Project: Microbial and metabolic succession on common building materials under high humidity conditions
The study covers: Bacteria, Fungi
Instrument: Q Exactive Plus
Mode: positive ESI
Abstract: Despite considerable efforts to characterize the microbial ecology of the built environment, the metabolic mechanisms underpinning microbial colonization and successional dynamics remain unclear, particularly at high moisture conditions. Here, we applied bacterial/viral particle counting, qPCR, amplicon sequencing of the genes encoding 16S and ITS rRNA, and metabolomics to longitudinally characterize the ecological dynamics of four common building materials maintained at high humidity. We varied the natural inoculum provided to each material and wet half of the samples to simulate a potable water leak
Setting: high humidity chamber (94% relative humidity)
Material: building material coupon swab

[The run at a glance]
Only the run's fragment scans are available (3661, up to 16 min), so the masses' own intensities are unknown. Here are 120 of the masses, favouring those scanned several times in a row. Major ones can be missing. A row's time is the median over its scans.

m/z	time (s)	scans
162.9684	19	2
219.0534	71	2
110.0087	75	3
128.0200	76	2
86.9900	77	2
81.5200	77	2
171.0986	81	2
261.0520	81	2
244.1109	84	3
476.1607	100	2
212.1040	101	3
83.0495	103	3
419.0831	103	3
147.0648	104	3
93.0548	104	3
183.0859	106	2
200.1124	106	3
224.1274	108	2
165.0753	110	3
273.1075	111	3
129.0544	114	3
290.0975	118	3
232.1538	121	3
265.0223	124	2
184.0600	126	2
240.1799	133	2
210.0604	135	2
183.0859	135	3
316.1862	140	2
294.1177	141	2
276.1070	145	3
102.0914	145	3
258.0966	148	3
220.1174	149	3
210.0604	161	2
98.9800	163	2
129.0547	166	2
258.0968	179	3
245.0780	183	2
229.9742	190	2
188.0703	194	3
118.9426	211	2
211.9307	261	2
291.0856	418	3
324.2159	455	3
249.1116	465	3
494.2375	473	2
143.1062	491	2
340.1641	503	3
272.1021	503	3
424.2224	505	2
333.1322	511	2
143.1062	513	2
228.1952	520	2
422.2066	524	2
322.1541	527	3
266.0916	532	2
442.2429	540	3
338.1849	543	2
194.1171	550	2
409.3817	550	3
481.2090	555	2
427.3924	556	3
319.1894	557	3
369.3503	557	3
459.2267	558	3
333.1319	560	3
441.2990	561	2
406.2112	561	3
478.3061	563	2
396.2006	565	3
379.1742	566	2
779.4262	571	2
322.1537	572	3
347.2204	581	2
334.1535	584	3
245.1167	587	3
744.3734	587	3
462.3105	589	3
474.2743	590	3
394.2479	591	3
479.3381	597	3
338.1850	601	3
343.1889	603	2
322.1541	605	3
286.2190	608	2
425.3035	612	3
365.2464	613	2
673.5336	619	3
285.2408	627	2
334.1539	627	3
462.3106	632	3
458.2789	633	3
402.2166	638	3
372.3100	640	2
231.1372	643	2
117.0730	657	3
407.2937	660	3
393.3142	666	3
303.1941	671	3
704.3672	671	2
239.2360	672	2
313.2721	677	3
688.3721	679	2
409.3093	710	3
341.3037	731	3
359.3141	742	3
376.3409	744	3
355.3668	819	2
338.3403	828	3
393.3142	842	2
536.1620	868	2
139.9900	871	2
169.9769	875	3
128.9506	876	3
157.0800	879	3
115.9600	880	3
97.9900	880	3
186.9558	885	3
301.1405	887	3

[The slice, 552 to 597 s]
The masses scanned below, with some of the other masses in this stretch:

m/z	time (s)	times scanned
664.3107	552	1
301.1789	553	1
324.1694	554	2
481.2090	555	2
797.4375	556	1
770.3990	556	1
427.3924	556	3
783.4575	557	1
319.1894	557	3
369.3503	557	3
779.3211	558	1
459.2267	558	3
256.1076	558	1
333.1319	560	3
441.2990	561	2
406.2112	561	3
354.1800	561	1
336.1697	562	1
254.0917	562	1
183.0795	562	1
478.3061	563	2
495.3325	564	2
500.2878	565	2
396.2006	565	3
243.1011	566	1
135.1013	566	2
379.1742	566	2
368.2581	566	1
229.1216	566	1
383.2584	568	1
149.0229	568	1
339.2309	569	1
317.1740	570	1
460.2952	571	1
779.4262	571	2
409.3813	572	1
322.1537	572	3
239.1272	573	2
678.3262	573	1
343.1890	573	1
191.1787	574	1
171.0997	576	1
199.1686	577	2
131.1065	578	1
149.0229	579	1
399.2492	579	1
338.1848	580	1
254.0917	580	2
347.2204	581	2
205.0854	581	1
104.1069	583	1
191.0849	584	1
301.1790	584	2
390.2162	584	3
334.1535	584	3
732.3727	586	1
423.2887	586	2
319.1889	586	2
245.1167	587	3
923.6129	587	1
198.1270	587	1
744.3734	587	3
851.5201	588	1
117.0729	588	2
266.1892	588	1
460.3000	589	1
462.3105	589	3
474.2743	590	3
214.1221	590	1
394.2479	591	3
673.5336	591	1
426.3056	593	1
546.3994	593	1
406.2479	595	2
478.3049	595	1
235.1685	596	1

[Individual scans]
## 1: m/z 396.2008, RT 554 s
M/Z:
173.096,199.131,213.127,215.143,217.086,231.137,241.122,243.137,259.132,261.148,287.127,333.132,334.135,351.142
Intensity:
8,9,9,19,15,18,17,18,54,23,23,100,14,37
Likely formula C20H26O7 ([M+NH4]+, ion C20H30NO7+). Estimated probability 0.98.
Peak formulas, by exact mass:
- m/z 173.096 C12H13O+
- m/z 213.127 C15H17O+
- m/z 215.143 C15H19O+
- m/z 217.086 C13H13O3+
- m/z 231.137 C15H19O2+
- m/z 243.137 C16H19O2+
- m/z 259.132 C16H19O3+
- m/z 261.148 C16H21O3+
- m/z 287.127 C17H19O4+
- m/z 333.132 C18H21O6+
- m/z 351.142 C18H23O7+ (C2H7N lost)

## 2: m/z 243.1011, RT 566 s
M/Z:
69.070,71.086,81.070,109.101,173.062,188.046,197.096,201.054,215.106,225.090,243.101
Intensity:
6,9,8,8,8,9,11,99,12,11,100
Composition C15H15O3+; not identified further. Estimated probability 1.00.
Peak formulas, by exact mass:
- m/z 69.070 C5H9+
- m/z 81.070 C6H9+
- m/z 197.096 C14H13O+ (CH2O2 lost)
- m/z 201.054 C12H9O3+ (C3H6 lost)
- m/z 215.106 C14H15O2+ (CO lost)
- m/z 225.090 C15H13O2+ (H2O lost)
- m/z 243.101 precursor

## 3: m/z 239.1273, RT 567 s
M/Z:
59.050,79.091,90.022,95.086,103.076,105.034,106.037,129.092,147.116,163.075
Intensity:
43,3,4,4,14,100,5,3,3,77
Likely formula C13H18O4 ([M+H]+, ion C13H19O4+). Estimated probability 0.98.
Peak formulas, by exact mass:
- m/z 59.050 C3H7O+
- m/z 95.086 C7H11+
- m/z 103.076 C5H11O2+
- m/z 105.034 C7H5O+
- m/z 163.075 C10H11O2+ (C3H8O2 lost)
Ranked candidates for C13H18O4 [M+H]+:
- 14% 2-[2-(2-methoxyethoxy)ethoxy]-1-phenylethanone, COCCOCCOCC(=O)c1ccccc1
- 9% 1-(2-hydroxypropoxy)propan-2-yl benzoate, CC(O)COCC(C)OC(=O)c1ccccc1
- 77% not listed

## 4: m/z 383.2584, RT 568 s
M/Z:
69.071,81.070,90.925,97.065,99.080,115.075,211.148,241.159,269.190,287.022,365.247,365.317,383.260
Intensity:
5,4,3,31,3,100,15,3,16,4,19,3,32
The ion is best explained as C25H35O3+.
Peak formulas, by exact mass:
- m/z 69.071 C5H9+
- m/z 97.065 C6H9O+
- m/z 115.075 C6H11O2+
- m/z 211.148 C16H19+
- m/z 269.190 C19H25O+
- m/z 365.247 C25H33O2+ (H2O lost)
- m/z 383.260 precursor

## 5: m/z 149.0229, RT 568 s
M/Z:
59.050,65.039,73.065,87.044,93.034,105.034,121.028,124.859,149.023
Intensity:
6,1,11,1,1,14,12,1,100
Composition C8H5O3+; not identified further. Estimated probability 1.00.
Peak formulas, by exact mass:
- m/z 65.039 C5H5+ (C3O3 lost)
- m/z 93.034 C6H5O+ (C2O2 lost)
- m/z 105.034 C7H5O+ (CO2 lost)
- m/z 121.028 C7H5O2+ (CO lost)
- m/z 149.023 precursor

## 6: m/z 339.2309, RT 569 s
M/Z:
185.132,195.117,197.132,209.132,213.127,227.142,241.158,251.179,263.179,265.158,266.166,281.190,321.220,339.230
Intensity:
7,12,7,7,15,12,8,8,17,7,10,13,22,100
Composition C23H31O2+; not identified further. Estimated probability 0.96.
Peak formulas, by exact mass:
- m/z 185.132 C14H17+
- m/z 195.117 C15H15+
- m/z 197.132 C15H17+
- m/z 209.132 C16H17+
- m/z 213.127 C15H17O+
- m/z 227.142 C16H19O+
- m/z 241.158 C17H21O+ (C6H10O lost)
- m/z 251.179 C19H23+ (C4H8O2 lost)
- m/z 263.179 C20H23+ (C3H8O2 lost)
- m/z 265.158 C19H21O+ (C4H10O lost)
- m/z 266.166 C19H22O+•
- m/z 281.190 C20H25O+ (C3H6O lost)
- m/z 321.220 C23H29O+ (H2O lost)
- m/z 339.230 precursor

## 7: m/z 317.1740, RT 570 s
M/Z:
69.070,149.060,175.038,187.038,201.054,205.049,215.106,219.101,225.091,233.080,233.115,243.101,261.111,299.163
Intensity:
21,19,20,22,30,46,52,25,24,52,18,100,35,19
Likely formula C19H24O4 ([M+H]+, ion C19H25O4+). Estimated probability 0.86.
Peak formulas, by exact mass:
- m/z 69.070 C5H9+
- m/z 149.060 C9H9O2+
- m/z 175.038 C10H7O3+
- m/z 187.038 C11H7O3+
- m/z 201.054 C12H9O3+
- m/z 205.049 C11H9O4+
- m/z 215.106 C14H15O2+
- m/z 219.101 C13H15O3+ (C6H10O lost)
- m/z 233.080 C13H13O4+ (C6H12 lost)
- m/z 243.101 C15H15O3+ (C4H10O lost)
- m/z 261.111 C15H17O4+ (C4H8 lost)
- m/z 299.163 C19H23O3+ (H2O lost)

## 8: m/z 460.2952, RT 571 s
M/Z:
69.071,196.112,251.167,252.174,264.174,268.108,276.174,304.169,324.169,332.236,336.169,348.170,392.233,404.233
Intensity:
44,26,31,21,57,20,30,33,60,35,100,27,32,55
Likely formula C29H37N3O2 ([M+H]+, ion C29H38N3O2+). Estimated probability 0.99.
Peak formulas, by exact mass:
- m/z 69.071 C5H9+
- m/z 196.112 C14H14N+
- m/z 251.167 C18H21N+•
- m/z 252.174 C18H22N+
- m/z 264.174 C19H22N+
- m/z 268.108 C15H14N3O2+
- m/z 276.174 C20H22N+
- m/z 304.169 C21H22NO+
- m/z 324.169 C19H22N3O2+
- m/z 332.236 C24H30N+
- m/z 336.169 C20H22N3O2+
- m/z 348.170 C21H22N3O2+
- m/z 392.233 C24H30N3O2+ (C5H8 lost)
- m/z 404.233 C25H30N3O2+ (C4H8 lost)
Ranked candidates for C29H37N3O2 [M+H]+:
- 14% Cristatin A, C=CC(C)(C)c1[nH]c2c(CC=C(C)C)c(CC=C(C)C)ccc2c1C=C1NC(=O)C(C)NC1=O
- 10% C=CC(C)(C)c1[nH]c2c(C=CC(=C)C)cc(CC=C(C)C)cc2c1CC1N=C(O)C(C)N=C1O (in silico)
- 76% not listed

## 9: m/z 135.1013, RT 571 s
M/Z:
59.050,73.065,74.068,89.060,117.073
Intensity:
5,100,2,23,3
Composition C6H15O3+; not identified further. Estimated probability 1.00. Class: Organooxygen compounds.
Peak formulas, by exact mass:
- m/z 59.050 C3H7O+ (C3H8O2 lost)
- m/z 73.065 C4H9O+ (C2H6O2 lost)
- m/z 89.060 C4H9O2+ (C2H6O lost)

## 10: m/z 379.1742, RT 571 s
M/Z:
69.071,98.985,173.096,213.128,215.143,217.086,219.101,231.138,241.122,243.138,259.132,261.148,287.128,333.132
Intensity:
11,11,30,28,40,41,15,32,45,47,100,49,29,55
This mass peaks at the same time as that of scan 1, and together they fit one molecule, C20H26O7, as [M+NH4]+ there and [M+H]+ here. That would make the ion C20H27O7+.
Peak formulas, by exact mass:
- m/z 69.071 C5H9+
- m/z 173.096 C12H13O+
- m/z 213.128 C15H17O+
- m/z 215.143 C15H19O+
- m/z 217.086 C13H13O3+
- m/z 219.101 C13H15O3+
- m/z 231.138 C15H19O2+
- m/z 241.122 C16H17O2+
- m/z 243.138 C16H19O2+
- m/z 259.132 C16H19O3+
- m/z 261.148 C16H21O3+
- m/z 287.128 C17H19O4+ (C3H8O3 lost)

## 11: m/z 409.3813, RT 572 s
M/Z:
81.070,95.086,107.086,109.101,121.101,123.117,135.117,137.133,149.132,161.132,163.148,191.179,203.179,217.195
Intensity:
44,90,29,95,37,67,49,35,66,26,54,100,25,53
Composition C30H49+; not identified further. Estimated probability 1.00.
Peak formulas, by exact mass:
- m/z 81.070 C6H9+
- m/z 95.086 C7H11+
- m/z 107.086 C8H11+
- m/z 109.101 C8H13+
- m/z 121.101 C9H13+
- m/z 123.117 C9H15+
- m/z 135.117 C10H15+
- m/z 137.133 C10H17+
- m/z 149.132 C11H17+
- m/z 161.132 C12H17+
- m/z 163.148 C12H19+
- m/z 191.179 C14H23+
- m/z 203.179 C15H23+
- m/z 217.195 C16H25+

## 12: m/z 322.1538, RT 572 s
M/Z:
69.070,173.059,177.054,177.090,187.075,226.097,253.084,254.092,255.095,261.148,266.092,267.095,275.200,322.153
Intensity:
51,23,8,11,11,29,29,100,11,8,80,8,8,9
Composition C19H20N3O2+; not identified further. Estimated probability 1.00. Class: Indoles and derivatives.
Peak formulas, by exact mass:
- m/z 69.070 C5H9+
- m/z 173.059 C11H9O2+
- m/z 177.090 C11H13O2+
- m/z 187.075 C12H11O2+
- m/z 226.097 C13H12N3O+ (C6H8O lost)
- m/z 253.084 C14H11N3O2+•
- m/z 254.092 C14H12N3O2+ (C5H8 lost)
- m/z 266.092 C15H12N3O2+ (C4H8 lost)
- m/z 322.153 precursor

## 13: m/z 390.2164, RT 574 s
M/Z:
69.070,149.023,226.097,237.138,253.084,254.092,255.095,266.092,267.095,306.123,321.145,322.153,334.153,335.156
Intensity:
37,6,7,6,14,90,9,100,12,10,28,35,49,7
Likely formula C24H27N3O2 ([M+H]+, ion C24H28N3O2+). Estimated probability 0.96. Class: Indoles and derivatives.
Peak formulas, by exact mass:
- m/z 69.070 C5H9+
- m/z 226.097 C13H12N3O+
- m/z 237.138 C16H17N2+
- m/z 253.084 C14H11N3O2+•
- m/z 254.092 C14H12N3O2+
- m/z 266.092 C15H12N3O2+
- m/z 306.123 C18H16N3O2+ (C6H12 lost)
Ranked candidates for C24H27N3O2 [M+H]+:
- 8% C=CC(C)(C)c1[nH]c2ccc(CC=C(C)C)cc2c1C=c1nc(O)c(=C)[nH]c1=O
- 6% C=CC(C)(C)c1[nH]c2c(CC=C(C)C)cccc2c1C=c1nc(O)c(=C)[nH]c1=O
- 6% C=CC(C)(C)c1[nH]c2cc(CC=C(C)C)ccc2c1C=c1nc(O)c(=C)nc1O
- 80% not listed

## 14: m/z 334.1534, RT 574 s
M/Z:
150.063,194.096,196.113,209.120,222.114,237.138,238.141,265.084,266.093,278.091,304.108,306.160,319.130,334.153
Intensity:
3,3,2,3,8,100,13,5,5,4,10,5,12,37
Composition C20H20N3O2+; not identified further. May be an in-source fragment. Estimated probability 0.97.
Peak formulas, by exact mass:
- m/z 237.138 C16H17N2+ (C4H3NO2 lost)
- m/z 266.093 C15H12N3O2+ (C5H8 lost)
- m/z 304.108 C18H14N3O2+ (C2H6 lost)
- m/z 306.160 C19H20N3O+ (CO lost)
- m/z 319.130 C19H17N3O2+•
- m/z 334.153 precursor

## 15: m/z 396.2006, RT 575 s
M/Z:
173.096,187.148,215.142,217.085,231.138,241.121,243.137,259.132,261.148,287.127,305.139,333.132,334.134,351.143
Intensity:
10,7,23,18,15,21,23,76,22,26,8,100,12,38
Likely formula C20H26O7 ([M+NH4]+, ion C20H30NO7+). Estimated probability 0.98.
Peak formulas, by exact mass:
- m/z 173.096 C12H13O+
- m/z 187.148 C14H19+
- m/z 215.142 C15H19O+
- m/z 217.085 C13H13O3+
- m/z 231.138 C15H19O2+
- m/z 243.137 C16H19O2+
- m/z 259.132 C16H19O3+
- m/z 261.148 C16H21O3+
- m/z 287.127 C17H19O4+
- m/z 305.139 C17H21O5+ (C3H9NO2 lost)
- m/z 333.132 C18H21O6+
- m/z 351.143 C18H23O7+ (C2H7N lost)

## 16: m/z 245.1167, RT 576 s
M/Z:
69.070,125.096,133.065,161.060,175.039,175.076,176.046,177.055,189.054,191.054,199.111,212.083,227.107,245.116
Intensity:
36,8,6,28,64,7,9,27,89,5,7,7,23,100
Composition C15H17O3+; not identified further. May be an in-source fragment. Estimated probability 1.00.
Peak formulas, by exact mass:
- m/z 69.070 C5H9+
- m/z 125.096 C8H13O+
- m/z 133.065 C9H9O+
- m/z 161.060 C10H9O2+ (C5H8O lost)
- m/z 175.039 C10H7O3+ (C5H10 lost)
- m/z 175.076 C11H11O2+ (C4H6O lost)
- m/z 177.055 C10H9O3+ (C5H8 lost)
- m/z 189.054 C11H9O3+ (C4H8 lost)
- m/z 199.111 C14H15O+ (CH2O2 lost)
- m/z 227.107 C15H15O2+ (H2O lost)
- m/z 245.116 precursor

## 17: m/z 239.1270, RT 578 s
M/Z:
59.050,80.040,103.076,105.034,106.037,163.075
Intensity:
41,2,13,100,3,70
Likely formula C13H18O4 ([M+H]+, ion C13H19O4+). Estimated probability 0.99.
Peak formulas, by exact mass:
- m/z 59.050 C3H7O+
- m/z 103.076 C5H11O2+
- m/z 105.034 C7H5O+
- m/z 163.075 C10H11O2+ (C3H8O2 lost)
Ranked candidates for C13H18O4 [M+H]+:
- 14% 2-[2-(2-methoxyethoxy)ethoxy]-1-phenylethanone, COCCOCCOCC(=O)c1ccccc1
- 9% 1-(2-hydroxypropoxy)propan-2-yl benzoate, CC(O)COCC(C)OC(=O)c1ccccc1
- 77% not listed

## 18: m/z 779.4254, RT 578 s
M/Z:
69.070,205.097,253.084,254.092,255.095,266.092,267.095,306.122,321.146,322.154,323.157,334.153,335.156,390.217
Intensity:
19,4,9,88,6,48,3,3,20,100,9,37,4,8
Composition C48H55N6O4+; not identified further. Estimated probability 0.98. Class: Indoles and derivatives.
Peak formulas, by exact mass:
- m/z 69.070 C5H9+
- m/z 205.097 C11H13N2O2+
- m/z 253.084 C12H9N6O+
- m/z 254.092 C14H12N3O2+
- m/z 266.092 C15H12N3O2+
- m/z 321.146 C17H17N6O+
- m/z 334.153 C18H18N6O+•
Ranked candidates for C24H27N3O2 [2M+H]+:
- 21% C=CC(C)(C)c1[nH]c2cc(CC=C(C)C)ccc2c1C=c1nc(O)c(=C)nc1O
- 7% C=CC(C)(C)c1[nH]c2ccc(CC=C(C)C)cc2c1C=c1nc(O)c(=C)[nH]c1=O
- 6% C=CC(C)(C)c1[nH]c2c(CC=C(C)C)cccc2c1C=c1nc(O)c(=C)[nH]c1=O
- 66% not listed

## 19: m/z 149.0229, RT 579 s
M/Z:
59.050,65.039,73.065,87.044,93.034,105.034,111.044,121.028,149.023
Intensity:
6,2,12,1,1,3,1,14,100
Composition C8H5O3+; not identified further. May be an in-source fragment. Estimated probability 1.00.
Peak formulas, by exact mass:
- m/z 65.039 C5H5+ (C3O3 lost)
- m/z 93.034 C6H5O+ (C2O2 lost)
- m/z 105.034 C7H5O+ (CO2 lost)
- m/z 121.028 C7H5O2+ (CO lost)
- m/z 149.023 precursor

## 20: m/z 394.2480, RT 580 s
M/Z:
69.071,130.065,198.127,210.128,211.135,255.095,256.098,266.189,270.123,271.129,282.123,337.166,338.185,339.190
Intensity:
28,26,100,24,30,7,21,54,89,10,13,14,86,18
Likely formula C24H31N3O2 ([M+H]+, ion C24H32N3O2+). Estimated probability 0.99. Class: Carboxylic acids and derivatives.
Peak formulas, by exact mass:
- m/z 69.071 C5H9+
- m/z 130.065 C9H8N+
- m/z 198.127 C14H16N+
- m/z 210.128 C15H16N+
- m/z 211.135 C15H17N+•
- m/z 266.189 C19H24N+
- m/z 270.123 C15H16N3O2+
- m/z 282.123 C16H16N3O2+
- m/z 338.185 C20H24N3O2+ (C4H8 lost)
Ranked candidates for C24H31N3O2 [M+H]+:
- 24% tardioxopiperazine A, C=CC(C)(C)c1[nH]c2ccc(CC=C(C)C)cc2c1CC1N=C(O)C(C)N=C1O
- 20% C=CC(C)(C)c1[nH]c2c(CC=C(C)C)cccc2c1CC1NC(=O)C(C)NC1=O
- 5% CC(C)=CCC12CC3C(=O)NC(C)C(=O)N3C1(CC=C(C)C)Nc1ccccc12
- 4% CC(C)=CCN1c2ccccc2C2(CC=C(C)C)CC3C(=O)NC(C)C(=O)N3C12
- 47% not listed

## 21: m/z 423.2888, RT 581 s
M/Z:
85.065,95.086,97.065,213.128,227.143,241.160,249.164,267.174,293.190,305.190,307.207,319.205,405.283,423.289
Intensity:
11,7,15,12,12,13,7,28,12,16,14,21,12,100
Composition C28H39O3+; not identified further. Estimated probability 0.92.
Peak formulas, by exact mass:
- m/z 85.065 C5H9O+
- m/z 95.086 C7H11+
- m/z 97.065 C6H9O+
- m/z 213.128 C15H17O+
- m/z 227.143 C16H19O+
- m/z 241.160 C17H21O+
- m/z 249.164 C19H21+
- m/z 267.174 C19H23O+
- m/z 293.190 C21H25O+
- m/z 305.190 C22H25O+
- m/z 307.207 C22H27O+
- m/z 319.205 C23H27O+
- m/z 423.289 precursor

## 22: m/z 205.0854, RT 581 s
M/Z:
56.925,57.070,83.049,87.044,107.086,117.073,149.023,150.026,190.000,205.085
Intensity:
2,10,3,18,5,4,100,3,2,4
Composition C12H13O3+; not identified further. Estimated probability 1.00.
Peak formulas, by exact mass:
- m/z 57.070 C4H9+
- m/z 87.044 C4H7O2+
- m/z 107.086 C8H11+ (C4H2O3 lost)
- m/z 149.023 C8H5O3+ (C4H8 lost)
- m/z 205.085 precursor

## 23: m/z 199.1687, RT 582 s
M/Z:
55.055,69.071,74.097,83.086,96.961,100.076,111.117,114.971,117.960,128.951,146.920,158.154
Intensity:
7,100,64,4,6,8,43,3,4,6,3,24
Likely formula C12H22O2 ([M+H]+, ion C12H23O2+). Estimated probability 0.97.
Peak formulas, by exact mass:
- m/z 55.055 C4H7+
- m/z 69.071 C5H9+
- m/z 111.117 C8H15+ (C4H8O2 lost)

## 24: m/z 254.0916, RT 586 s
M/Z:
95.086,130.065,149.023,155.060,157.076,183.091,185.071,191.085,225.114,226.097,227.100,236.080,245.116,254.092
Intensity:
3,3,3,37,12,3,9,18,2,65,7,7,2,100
Likely formula C14H11N3O2 ([M+H]+, ion C14H12N3O2+). Estimated probability 0.90.
Peak formulas, by exact mass:
- m/z 130.065 C9H8N+
- m/z 155.060 C10H7N2+ (C4H5NO2 lost)
- m/z 157.076 C10H9N2+ (C4H3NO2 lost)
- m/z 183.091 C12H11N2+ (C2HNO2 lost)
- m/z 185.071 C11H9N2O+ (C3H3NO lost)
- m/z 226.097 C13H12N3O+ (CO lost)
- m/z 254.092 precursor
Ranked candidates for C14H11N3O2 [M+H]+:
- 23% Cc1nc(O)c(C=C2C=Nc3ccccc32)[nH]c1=O (in silico)
- 77% not listed

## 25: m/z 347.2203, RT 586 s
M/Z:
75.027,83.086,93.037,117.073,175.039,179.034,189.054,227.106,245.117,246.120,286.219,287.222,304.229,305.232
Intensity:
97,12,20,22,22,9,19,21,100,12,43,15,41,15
Best ion formula, uncertain: C21H31O4+. The call may need more than this one scan. Some main peaks are unassigned, so the spectrum may be mixed.

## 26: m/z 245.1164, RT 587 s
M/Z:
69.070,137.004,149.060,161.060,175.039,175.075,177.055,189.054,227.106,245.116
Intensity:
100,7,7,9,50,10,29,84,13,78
Composition C15H17O3+; not identified further. Estimated probability 1.00.
Peak formulas, by exact mass:
- m/z 69.070 C5H9+
- m/z 149.060 C9H9O2+ (C6H8O lost)
- m/z 161.060 C10H9O2+ (C5H8O lost)
- m/z 175.039 C10H7O3+ (C5H10 lost)
- m/z 175.075 C11H11O2+ (C4H6O lost)
- m/z 177.055 C10H9O3+ (C5H8 lost)
- m/z 189.054 C11H9O3+ (C4H8 lost)
- m/z 227.106 C15H15O2+ (H2O lost)
- m/z 245.116 precursor

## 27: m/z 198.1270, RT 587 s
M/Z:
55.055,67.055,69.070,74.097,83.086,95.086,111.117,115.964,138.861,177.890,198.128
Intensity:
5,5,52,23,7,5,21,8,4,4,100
The ion is best explained as C14H16N+.
Peak formulas, by exact mass:
- m/z 55.055 C4H7+
- m/z 67.055 C5H7+
- m/z 69.070 C5H9+
- m/z 83.086 C6H11+
- m/z 95.086 C7H11+
- m/z 198.128 precursor

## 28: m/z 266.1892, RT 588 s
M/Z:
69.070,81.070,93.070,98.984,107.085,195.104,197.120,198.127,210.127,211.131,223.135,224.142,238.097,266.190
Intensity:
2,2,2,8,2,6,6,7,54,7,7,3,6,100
Composition C19H24N+; not identified further. Estimated probability 0.99.
Peak formulas, by exact mass:
- m/z 69.070 C5H9+
- m/z 81.070 C6H9+
- m/z 93.070 C7H9+
- m/z 107.085 C8H11+
- m/z 195.104 C14H13N+•
- m/z 197.120 C14H15N+•
- m/z 198.127 C14H16N+ (C5H8 lost)
- m/z 210.127 C15H16N+ (C4H8 lost)
- m/z 223.135 C16H17N+•
- m/z 224.142 C16H18N+ (C3H6 lost)
- m/z 266.190 precursor

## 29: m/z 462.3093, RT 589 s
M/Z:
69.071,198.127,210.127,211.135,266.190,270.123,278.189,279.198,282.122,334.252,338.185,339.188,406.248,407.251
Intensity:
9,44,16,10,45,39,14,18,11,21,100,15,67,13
echinulin, C29H39N3O2, [M+H]+, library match (level 2). SMILES C=CC(C)(C)c1[nH]c2c(CC=C(C)C)cc(CC=C(C)C)cc2c1CC1NC(=O)C(C)NC1=O.
Peak formulas, by exact mass:
- m/z 198.127 C14H16N+
- m/z 210.127 C15H16N+
- m/z 266.190 C19H24N+
- m/z 270.123 C15H16N3O2+
- m/z 278.189 C20H24N+
- m/z 279.198 C20H25N+•
- m/z 334.252 C24H32N+
- m/z 338.185 C20H24N3O2+
- m/z 406.248 C25H32N3O2+ (C4H8 lost)

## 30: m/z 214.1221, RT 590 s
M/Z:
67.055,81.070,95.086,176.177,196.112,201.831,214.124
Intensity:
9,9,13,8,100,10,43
Composition C14H16NO+; not identified further. Estimated probability 1.00.
Peak formulas, by exact mass:
- m/z 67.055 C5H7+
- m/z 81.070 C6H9+
- m/z 95.086 C7H11+
- m/z 196.112 C14H14N+ (H2O lost)
- m/z 214.124 precursor

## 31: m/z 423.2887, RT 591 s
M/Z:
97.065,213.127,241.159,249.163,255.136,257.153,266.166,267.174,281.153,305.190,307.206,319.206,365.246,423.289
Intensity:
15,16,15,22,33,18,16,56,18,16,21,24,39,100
Best ion formula, uncertain: C28H39O3+. Estimated probability 0.87.
Peak formulas, by exact mass:
- m/z 97.065 C6H9O+
- m/z 213.127 C15H17O+
- m/z 241.159 C17H21O+
- m/z 249.163 C19H21+
- m/z 257.153 C17H21O2+
- m/z 266.166 C19H22O+•
- m/z 267.174 C19H23O+
- m/z 281.153 C19H21O2+
- m/z 305.190 C22H25O+
- m/z 307.206 C22H27O+
- m/z 319.206 C23H27O+
- m/z 365.246 C25H33O2+ (C3H6O lost)
- m/z 423.289 precursor

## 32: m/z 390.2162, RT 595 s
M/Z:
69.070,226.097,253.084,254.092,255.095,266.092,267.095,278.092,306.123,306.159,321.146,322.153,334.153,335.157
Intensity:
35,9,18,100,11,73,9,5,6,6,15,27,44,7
Likely formula C24H27N3O2 ([M+H]+, ion C24H28N3O2+). Estimated probability 1.00. Class: Indoles and derivatives.
Peak formulas, by exact mass:
- m/z 69.070 C5H9+
- m/z 226.097 C13H12N3O+
- m/z 253.084 C14H11N3O2+•
- m/z 254.092 C14H12N3O2+
- m/z 266.092 C15H12N3O2+
- m/z 278.092 C16H12N3O2+
- m/z 306.123 C18H16N3O2+ (C6H12 lost)
- m/z 306.159 C19H20N3O+ (C5H8O lost)
Ranked candidates for C24H27N3O2 [M+H]+:
- 12% C=CC(C)(C)c1[nH]c2c(CC=C(C)C)cccc2c1C=c1nc(O)c(=C)[nH]c1=O
- 10% C=CC(C)(C)c1[nH]c2cc(CC=C(C)C)ccc2c1C=c1nc(O)c(=C)nc1O
- 7% C=CC(C)(C)c1[nH]c2ccc(CC=C(C)C)cc2c1C=c1nc(O)c(=C)[nH]c1=O
- 71% not listed

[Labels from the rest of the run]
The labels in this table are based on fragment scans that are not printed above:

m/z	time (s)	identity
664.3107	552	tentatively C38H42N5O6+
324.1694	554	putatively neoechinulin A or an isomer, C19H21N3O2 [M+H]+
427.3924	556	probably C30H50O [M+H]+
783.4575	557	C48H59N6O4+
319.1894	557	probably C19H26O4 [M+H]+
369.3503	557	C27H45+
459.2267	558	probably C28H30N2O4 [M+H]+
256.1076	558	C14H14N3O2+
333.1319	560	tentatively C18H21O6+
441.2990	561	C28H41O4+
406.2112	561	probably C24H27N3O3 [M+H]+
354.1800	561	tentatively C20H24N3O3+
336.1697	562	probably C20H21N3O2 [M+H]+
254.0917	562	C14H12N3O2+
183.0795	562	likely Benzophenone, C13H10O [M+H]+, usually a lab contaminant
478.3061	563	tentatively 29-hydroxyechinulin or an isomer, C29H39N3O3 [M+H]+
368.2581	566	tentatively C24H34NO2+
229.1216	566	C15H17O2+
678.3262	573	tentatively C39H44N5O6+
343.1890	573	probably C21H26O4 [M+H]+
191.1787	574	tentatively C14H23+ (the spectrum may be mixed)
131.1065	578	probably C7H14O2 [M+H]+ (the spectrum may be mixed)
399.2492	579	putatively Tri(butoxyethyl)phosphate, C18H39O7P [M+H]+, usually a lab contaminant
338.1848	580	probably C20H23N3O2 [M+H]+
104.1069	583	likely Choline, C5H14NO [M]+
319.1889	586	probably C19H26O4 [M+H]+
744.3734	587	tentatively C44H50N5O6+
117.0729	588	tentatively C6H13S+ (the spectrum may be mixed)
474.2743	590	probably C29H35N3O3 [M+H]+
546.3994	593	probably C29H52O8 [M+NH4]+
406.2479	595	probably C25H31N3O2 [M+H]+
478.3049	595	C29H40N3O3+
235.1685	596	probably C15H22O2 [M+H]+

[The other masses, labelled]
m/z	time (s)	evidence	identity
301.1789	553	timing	probably [M+H-H2O]+ of the molecule that gives 319.1894 (C19H26O4)
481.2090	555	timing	probably [M+Na]+ of the molecule that gives 459.2267 (C28H30N2O4)
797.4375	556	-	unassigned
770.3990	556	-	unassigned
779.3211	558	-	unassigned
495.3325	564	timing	probably [M+NH4]+ of the molecule that gives 478.3061 (tentatively 29-hydroxyechinulin or an isomer)
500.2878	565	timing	probably [M+Na]+ of the molecule that gives 478.3061 (tentatively 29-hydroxyechinulin or an isomer)
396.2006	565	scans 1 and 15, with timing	probably [M+NH4]+ of the molecule that gives 379.1742 (C20H26O7)
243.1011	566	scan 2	C15H15O3+
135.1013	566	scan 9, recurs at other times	C6H15O3+ (perhaps background, or a peak's tail)
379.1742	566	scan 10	probably C20H26O7 [M+H]+
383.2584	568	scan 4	C25H35O3+
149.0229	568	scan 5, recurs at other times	C8H5O3+ (perhaps background, or a peak's tail)
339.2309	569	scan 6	C23H31O2+
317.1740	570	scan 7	probably C19H24O4 [M+H]+
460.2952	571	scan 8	probably C29H37N3O2 [M+H]+
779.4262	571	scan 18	C48H55N6O4+
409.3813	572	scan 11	C30H49+
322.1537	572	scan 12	C19H20N3O2+
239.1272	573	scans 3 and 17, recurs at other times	probably C13H18O4 [M+H]+ (perhaps background, or a peak's tail)
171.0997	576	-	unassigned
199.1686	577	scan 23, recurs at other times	probably C12H22O2 [M+H]+ (perhaps background, or a peak's tail)
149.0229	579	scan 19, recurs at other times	C8H5O3+ (perhaps background, or a peak's tail)
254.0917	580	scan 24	probably C14H11N3O2 [M+H]+
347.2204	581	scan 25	tentatively C21H31O4+ (the spectrum may be mixed)
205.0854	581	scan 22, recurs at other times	C12H13O3+ (perhaps background, or a peak's tail)
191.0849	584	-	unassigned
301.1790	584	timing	probably [M+H-H2O]+ of the molecule that gives 319.1889 (C19H26O4)
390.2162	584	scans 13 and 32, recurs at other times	probably C24H27N3O2 [M+H]+ (perhaps background, or a peak's tail)
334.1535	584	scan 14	probably C20H20N3O2+
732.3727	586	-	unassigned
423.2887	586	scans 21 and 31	C28H39O3+
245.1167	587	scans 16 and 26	C15H17O3+
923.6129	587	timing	probably [2M+H]+ of the molecule that gives 462.3105 (putatively echinulin)
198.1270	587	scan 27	C14H16N+
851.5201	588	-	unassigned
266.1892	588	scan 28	C19H24N+
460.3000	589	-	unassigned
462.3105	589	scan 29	putatively echinulin, C29H39N3O2 [M+H]+
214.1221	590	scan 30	C14H16NO+
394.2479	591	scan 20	probably C24H31N3O2 [M+H]+
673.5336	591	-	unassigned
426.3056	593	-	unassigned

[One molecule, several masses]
- At 557 s, 2 masses probably come from one molecule, C19H26O4: 319.1894 [M+H]+ and 301.1789 [M+H-H2O]+.
- At 558 s, 2 masses probably come from one molecule, C28H30N2O4: 459.2267 [M+H]+ and 481.2090 [M+Na]+.
- At 563 s, 3 masses probably come from one molecule, tentatively 29-hydroxyechinulin or an isomer (C29H39N3O3): 478.3061 [M+H]+, 500.2878 [M+Na]+ and 495.3325 [M+NH4]+.
- At 566 s, 2 masses probably come from one molecule, C20H26O7: 379.1742 [M+H]+ and 396.2006 [M+NH4]+.
- At 586 s, 2 masses probably come from one molecule, C19H26O4: 319.1889 [M+H]+ and 301.1790 [M+H-H2O]+.
- At 589 s, 2 masses probably come from one molecule, putatively echinulin (C29H39N3O2): 462.3105 [M+H]+ and 923.6129 [2M+H]+.